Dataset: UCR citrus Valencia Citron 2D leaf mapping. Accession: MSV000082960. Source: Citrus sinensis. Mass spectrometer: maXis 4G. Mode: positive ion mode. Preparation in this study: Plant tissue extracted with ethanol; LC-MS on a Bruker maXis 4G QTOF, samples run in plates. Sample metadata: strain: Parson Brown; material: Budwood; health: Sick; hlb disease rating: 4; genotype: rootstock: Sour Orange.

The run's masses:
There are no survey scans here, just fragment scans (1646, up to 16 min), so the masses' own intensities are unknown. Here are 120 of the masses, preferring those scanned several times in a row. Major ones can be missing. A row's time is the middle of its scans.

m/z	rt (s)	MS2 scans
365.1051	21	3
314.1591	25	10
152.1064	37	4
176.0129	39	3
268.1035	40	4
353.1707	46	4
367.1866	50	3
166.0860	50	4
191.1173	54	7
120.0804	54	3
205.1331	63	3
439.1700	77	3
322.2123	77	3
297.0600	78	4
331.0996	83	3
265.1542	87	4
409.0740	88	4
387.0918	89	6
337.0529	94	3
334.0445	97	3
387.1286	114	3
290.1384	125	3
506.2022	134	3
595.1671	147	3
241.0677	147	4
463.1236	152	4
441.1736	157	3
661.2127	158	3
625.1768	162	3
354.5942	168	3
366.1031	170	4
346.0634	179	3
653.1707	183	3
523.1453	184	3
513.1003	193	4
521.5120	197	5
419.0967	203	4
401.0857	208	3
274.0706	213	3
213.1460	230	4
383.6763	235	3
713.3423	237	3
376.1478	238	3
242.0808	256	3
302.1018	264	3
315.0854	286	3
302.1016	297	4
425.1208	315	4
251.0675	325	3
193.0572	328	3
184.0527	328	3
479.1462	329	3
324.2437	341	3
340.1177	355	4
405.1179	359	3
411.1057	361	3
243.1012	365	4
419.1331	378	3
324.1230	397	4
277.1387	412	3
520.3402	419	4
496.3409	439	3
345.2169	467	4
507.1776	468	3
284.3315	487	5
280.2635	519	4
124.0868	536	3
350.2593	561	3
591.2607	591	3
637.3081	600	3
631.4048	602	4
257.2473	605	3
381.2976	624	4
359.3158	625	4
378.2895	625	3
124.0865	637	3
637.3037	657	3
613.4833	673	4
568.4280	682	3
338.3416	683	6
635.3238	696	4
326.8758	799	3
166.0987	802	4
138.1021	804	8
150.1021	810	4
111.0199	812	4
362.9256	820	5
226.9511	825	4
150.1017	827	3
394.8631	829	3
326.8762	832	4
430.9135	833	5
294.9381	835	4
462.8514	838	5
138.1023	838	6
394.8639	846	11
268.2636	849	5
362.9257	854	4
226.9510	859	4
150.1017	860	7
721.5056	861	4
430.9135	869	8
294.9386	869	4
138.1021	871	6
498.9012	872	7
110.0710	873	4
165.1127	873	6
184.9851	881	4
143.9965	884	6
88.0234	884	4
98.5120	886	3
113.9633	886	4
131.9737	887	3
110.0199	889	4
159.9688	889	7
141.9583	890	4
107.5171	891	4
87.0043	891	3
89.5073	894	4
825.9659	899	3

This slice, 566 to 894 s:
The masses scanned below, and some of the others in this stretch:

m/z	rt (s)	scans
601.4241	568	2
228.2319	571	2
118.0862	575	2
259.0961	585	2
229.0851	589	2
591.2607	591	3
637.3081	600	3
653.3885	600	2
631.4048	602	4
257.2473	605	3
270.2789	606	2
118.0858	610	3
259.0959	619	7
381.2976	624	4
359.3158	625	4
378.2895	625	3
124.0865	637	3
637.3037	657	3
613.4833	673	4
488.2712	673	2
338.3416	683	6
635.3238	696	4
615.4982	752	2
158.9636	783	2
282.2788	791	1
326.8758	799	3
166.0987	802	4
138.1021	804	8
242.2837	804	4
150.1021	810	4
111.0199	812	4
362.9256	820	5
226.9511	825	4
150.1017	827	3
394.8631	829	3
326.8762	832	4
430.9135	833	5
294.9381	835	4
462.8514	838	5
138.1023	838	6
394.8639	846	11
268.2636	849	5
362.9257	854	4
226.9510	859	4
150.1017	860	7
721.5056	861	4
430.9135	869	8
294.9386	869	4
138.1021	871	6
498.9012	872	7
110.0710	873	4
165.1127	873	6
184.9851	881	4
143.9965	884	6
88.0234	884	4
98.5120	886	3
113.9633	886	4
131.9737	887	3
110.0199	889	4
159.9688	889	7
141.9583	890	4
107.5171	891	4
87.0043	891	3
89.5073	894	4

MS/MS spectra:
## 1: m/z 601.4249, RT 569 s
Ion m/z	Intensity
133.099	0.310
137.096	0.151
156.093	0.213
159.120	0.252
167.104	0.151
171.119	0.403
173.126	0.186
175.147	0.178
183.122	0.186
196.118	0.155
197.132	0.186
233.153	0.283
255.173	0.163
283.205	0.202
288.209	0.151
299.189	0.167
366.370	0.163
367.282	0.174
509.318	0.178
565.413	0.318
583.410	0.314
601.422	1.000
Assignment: The ion is C40H57O4+. This scan alone may not settle the call. Much of the strong signal is not assigned to this ion.

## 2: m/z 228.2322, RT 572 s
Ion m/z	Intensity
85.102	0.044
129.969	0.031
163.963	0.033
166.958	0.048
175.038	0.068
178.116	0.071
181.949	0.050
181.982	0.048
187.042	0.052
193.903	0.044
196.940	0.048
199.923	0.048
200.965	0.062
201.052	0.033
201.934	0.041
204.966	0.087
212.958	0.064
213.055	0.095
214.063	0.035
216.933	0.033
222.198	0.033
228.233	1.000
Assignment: Tentative composition C14H30NO+. This scan alone may not settle the call.

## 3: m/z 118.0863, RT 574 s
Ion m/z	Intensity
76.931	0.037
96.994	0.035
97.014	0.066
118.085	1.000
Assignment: The ion is C5H12NO2+. This scan alone may not settle the call.

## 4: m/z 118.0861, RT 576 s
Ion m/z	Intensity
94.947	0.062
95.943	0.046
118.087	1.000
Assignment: Tentative composition C5H12NO2+. This scan alone may not settle the call.

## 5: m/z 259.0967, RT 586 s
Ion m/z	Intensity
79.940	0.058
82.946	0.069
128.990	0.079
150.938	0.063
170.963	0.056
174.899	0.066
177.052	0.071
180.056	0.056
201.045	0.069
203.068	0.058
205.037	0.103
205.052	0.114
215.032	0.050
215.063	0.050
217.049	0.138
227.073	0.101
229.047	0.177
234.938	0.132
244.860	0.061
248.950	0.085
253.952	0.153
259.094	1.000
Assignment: Tentative composition C15H15O4+.

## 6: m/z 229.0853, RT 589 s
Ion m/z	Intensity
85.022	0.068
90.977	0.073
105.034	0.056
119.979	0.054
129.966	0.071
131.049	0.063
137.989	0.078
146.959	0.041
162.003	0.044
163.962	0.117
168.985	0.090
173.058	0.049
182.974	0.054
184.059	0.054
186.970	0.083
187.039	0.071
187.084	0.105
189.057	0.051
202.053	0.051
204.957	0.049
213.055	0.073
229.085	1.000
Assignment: The ion is C14H13O3+. This scan alone may not settle the call.

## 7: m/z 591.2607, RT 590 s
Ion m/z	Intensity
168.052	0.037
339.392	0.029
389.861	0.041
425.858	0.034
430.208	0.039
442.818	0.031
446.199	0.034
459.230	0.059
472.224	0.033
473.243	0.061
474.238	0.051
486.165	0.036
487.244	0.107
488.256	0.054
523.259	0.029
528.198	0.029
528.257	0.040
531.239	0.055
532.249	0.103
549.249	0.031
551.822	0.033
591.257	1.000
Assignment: Losses from the precursor: C2H2O to 549.249, C2H4O2 to 531.239.

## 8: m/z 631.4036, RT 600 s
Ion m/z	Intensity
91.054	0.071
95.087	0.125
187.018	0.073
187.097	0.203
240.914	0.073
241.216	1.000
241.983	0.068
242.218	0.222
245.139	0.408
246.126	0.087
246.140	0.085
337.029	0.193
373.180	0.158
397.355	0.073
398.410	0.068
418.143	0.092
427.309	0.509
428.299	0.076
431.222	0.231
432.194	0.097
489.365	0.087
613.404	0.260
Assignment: Tentative composition C33H59O11+. This ion alone may not settle the call.

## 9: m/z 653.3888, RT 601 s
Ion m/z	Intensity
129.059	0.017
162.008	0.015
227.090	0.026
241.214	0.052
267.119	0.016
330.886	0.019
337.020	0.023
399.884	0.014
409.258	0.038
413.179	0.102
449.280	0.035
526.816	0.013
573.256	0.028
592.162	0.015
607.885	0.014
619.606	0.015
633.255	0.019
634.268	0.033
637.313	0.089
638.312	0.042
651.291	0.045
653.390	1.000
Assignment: The ion is C33H58NaO11+. This scan alone may not settle the call.

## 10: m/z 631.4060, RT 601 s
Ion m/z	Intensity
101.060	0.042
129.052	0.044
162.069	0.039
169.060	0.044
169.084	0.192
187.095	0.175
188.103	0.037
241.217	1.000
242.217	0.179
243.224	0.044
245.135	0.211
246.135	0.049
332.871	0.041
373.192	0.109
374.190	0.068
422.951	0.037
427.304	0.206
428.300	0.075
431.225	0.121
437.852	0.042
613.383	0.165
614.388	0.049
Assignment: Ion C33H59O11+, likely [M+H]+ of C33H58O11; structure open. This ion alone may not settle the call.
Assigned peaks:
101.060 C5H9O2+
187.095 C9H15O4+
241.217 C15H29O2+
427.304 C24H43O6+
431.225 C21H35O9+

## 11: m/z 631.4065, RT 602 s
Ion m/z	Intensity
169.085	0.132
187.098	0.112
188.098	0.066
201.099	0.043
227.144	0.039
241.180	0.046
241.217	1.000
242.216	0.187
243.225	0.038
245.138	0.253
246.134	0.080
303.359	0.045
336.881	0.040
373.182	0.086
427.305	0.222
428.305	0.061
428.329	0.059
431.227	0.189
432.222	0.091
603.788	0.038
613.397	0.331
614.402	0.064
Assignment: Ion C33H59O11+, likely [M+H]+ of C33H58O11; structure open. This ion alone may not settle the call.
Assigned peaks:
169.085 C9H13O3+
187.098 C9H15O4+
241.180 C14H25O3+
241.217 C15H29O2+
245.138 C12H21O5+
373.182 C18H29O8+
427.305 C24H43O6+
431.227 C21H35O9+
613.397 C33H57O10+ (H2O lost)

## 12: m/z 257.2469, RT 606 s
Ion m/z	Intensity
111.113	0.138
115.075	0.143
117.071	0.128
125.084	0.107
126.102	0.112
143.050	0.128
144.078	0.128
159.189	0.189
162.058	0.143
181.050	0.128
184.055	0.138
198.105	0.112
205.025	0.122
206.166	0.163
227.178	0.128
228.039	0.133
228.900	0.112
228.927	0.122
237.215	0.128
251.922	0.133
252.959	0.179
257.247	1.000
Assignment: Tentative composition C16H33O2+. This scan alone may not settle the call. Much of the strong signal is not assigned to this ion.

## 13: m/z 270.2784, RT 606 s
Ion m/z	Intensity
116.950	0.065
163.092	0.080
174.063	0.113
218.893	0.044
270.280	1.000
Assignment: Tentative composition C17H36NO+. This scan alone may not settle the call.

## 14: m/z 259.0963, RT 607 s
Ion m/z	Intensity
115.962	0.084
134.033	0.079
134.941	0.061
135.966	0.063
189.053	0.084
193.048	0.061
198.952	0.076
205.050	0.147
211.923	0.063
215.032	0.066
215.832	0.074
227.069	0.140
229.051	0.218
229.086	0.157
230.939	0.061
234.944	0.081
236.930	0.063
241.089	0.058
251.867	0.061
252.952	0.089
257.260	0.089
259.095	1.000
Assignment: The ion is C15H15O4+.

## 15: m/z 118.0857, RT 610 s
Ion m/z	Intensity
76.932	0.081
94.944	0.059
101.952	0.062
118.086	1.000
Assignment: Tentative composition C5H12NO2+.

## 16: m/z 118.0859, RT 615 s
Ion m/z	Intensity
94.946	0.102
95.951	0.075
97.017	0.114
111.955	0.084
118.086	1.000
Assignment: Tentative composition C5H12NO2+.

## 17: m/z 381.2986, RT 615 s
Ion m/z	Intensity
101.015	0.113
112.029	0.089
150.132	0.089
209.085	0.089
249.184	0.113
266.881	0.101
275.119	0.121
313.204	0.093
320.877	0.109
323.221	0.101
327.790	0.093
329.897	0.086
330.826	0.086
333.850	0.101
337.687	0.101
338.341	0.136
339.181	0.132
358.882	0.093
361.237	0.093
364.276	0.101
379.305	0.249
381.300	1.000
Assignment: Tentative composition C23H41O4+. This scan alone may not settle the call.

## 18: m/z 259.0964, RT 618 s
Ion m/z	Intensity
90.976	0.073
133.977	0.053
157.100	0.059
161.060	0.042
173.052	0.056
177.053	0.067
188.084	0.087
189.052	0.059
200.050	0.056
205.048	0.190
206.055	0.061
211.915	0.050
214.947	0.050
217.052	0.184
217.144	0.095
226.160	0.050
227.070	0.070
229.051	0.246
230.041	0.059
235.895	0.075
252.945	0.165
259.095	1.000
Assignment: Ion C15H15O4+, likely [M+H]+ of C15H14O4; structure open.

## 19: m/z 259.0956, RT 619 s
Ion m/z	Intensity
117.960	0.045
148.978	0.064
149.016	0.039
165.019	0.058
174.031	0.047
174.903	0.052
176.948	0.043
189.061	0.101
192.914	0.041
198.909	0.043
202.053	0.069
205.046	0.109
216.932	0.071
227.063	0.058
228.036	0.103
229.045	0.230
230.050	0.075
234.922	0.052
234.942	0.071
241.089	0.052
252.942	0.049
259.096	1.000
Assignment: The ion is C15H15O4+. This scan alone may not settle the call.

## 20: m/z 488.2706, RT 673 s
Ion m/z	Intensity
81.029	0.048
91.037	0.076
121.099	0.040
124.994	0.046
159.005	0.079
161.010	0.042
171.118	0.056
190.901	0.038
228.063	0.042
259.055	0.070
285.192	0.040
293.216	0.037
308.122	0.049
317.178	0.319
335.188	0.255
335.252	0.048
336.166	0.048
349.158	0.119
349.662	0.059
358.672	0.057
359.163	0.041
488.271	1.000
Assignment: Losses from the precursor: C8H13NO5 to 285.192. Low-mass fragments fit 171.118 C13H15+.

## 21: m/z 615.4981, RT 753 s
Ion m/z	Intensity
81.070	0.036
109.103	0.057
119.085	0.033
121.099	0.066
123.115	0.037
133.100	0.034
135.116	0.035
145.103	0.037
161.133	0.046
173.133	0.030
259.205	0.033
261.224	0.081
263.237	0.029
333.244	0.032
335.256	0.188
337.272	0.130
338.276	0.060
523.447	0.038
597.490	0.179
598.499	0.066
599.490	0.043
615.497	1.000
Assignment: Tentative composition C39H67O5+.
Assigned peaks:
81.070 C6H9+
119.085 C9H11+
133.100 C10H13+
135.116 C10H15+
161.133 C12H17+
173.133 C13H17+
259.205 C18H27O+
263.237 C18H31O+
333.244 C21H33O3+
335.256 C21H35O3+
337.272 C21H37O3+
523.447 C36H59O2+ (C3H8O3 lost)
597.490 C39H65O4+ (H2O lost)
615.497 precursor

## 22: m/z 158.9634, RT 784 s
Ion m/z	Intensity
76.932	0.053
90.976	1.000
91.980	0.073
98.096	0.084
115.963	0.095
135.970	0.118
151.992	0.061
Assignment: Likely salt cluster ion. This scan alone may not settle the call.

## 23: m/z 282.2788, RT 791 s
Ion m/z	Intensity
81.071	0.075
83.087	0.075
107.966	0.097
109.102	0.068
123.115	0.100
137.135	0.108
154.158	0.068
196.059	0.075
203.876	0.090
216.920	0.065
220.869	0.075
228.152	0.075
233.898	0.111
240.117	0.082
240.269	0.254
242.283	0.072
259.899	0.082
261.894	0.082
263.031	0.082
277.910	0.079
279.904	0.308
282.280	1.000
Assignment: Tentative composition C18H36NO+. Possibly formed in the source.

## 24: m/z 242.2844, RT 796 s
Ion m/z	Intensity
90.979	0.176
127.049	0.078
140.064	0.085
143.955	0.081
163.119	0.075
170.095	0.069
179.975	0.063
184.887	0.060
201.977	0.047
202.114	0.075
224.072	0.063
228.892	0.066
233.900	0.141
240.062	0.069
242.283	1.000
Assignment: Tentative composition C16H36N+.

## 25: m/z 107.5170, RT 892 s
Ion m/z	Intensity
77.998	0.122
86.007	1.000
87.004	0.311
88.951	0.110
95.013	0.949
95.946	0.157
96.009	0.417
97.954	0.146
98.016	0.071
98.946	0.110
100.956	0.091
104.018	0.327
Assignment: No confident match or formula.

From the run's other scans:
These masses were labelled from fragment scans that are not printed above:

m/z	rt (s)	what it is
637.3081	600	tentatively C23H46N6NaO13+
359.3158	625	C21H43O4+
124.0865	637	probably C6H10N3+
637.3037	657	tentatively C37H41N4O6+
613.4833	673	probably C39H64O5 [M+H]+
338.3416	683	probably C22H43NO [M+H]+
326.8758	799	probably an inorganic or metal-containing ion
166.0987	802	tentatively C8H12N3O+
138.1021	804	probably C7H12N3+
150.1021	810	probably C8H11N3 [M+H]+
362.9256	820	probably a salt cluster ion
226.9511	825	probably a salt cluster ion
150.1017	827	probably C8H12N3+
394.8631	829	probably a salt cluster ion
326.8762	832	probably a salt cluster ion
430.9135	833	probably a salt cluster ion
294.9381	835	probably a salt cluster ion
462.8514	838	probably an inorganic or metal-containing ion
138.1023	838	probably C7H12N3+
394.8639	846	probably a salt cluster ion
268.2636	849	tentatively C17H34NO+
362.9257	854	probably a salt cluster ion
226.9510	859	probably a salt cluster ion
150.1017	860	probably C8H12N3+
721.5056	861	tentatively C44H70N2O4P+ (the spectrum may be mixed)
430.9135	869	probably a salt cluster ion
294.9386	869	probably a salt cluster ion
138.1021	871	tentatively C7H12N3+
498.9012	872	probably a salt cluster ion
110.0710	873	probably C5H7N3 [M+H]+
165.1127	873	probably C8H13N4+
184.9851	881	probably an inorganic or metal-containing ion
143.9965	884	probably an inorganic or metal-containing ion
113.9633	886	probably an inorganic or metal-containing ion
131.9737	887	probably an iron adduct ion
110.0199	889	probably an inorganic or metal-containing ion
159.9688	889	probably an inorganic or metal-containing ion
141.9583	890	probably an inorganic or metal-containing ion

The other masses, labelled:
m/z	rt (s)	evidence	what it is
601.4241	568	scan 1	probably C40H57O4+ (the spectrum may be mixed)
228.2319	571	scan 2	tentatively C14H30NO+
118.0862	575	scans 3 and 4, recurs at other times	probably C5H12NO2+ (perhaps background, or a peak's tail)
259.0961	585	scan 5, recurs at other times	tentatively C15H15O4+ (perhaps background, or a peak's tail)
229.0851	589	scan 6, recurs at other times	probably C14H13O3+ (perhaps background, or a peak's tail)
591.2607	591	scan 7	unknown
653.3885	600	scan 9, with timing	probably [M+Na]+ of the molecule that gives 631.4048 (C33H58O11)
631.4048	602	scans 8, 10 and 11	probably C33H58O11 [M+H]+
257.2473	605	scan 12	tentatively C16H33O2+ (the spectrum may be mixed)
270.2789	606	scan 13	tentatively C17H36NO+
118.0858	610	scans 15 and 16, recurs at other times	tentatively C5H12NO2+ (perhaps background, or a peak's tail)
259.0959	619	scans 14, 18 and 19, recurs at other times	probably C15H14O4 [M+H]+ (perhaps background, or a peak's tail)
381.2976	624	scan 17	tentatively C23H41O4+
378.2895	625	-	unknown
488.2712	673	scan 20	unknown
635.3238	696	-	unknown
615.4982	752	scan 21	tentatively C39H67O5+
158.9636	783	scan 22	probably a salt cluster ion
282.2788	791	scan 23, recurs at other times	tentatively C18H36NO+ (perhaps background, or a peak's tail)
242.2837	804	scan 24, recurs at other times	tentatively C16H36N+ (perhaps background, or a peak's tail)
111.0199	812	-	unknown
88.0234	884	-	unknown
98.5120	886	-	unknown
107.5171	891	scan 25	unknown
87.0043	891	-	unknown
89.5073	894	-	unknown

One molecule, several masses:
- At 602 s, 2 masses probably come from one molecule, C33H58O11: 631.4048 [M+H]+ and 653.3885 [M+Na]+.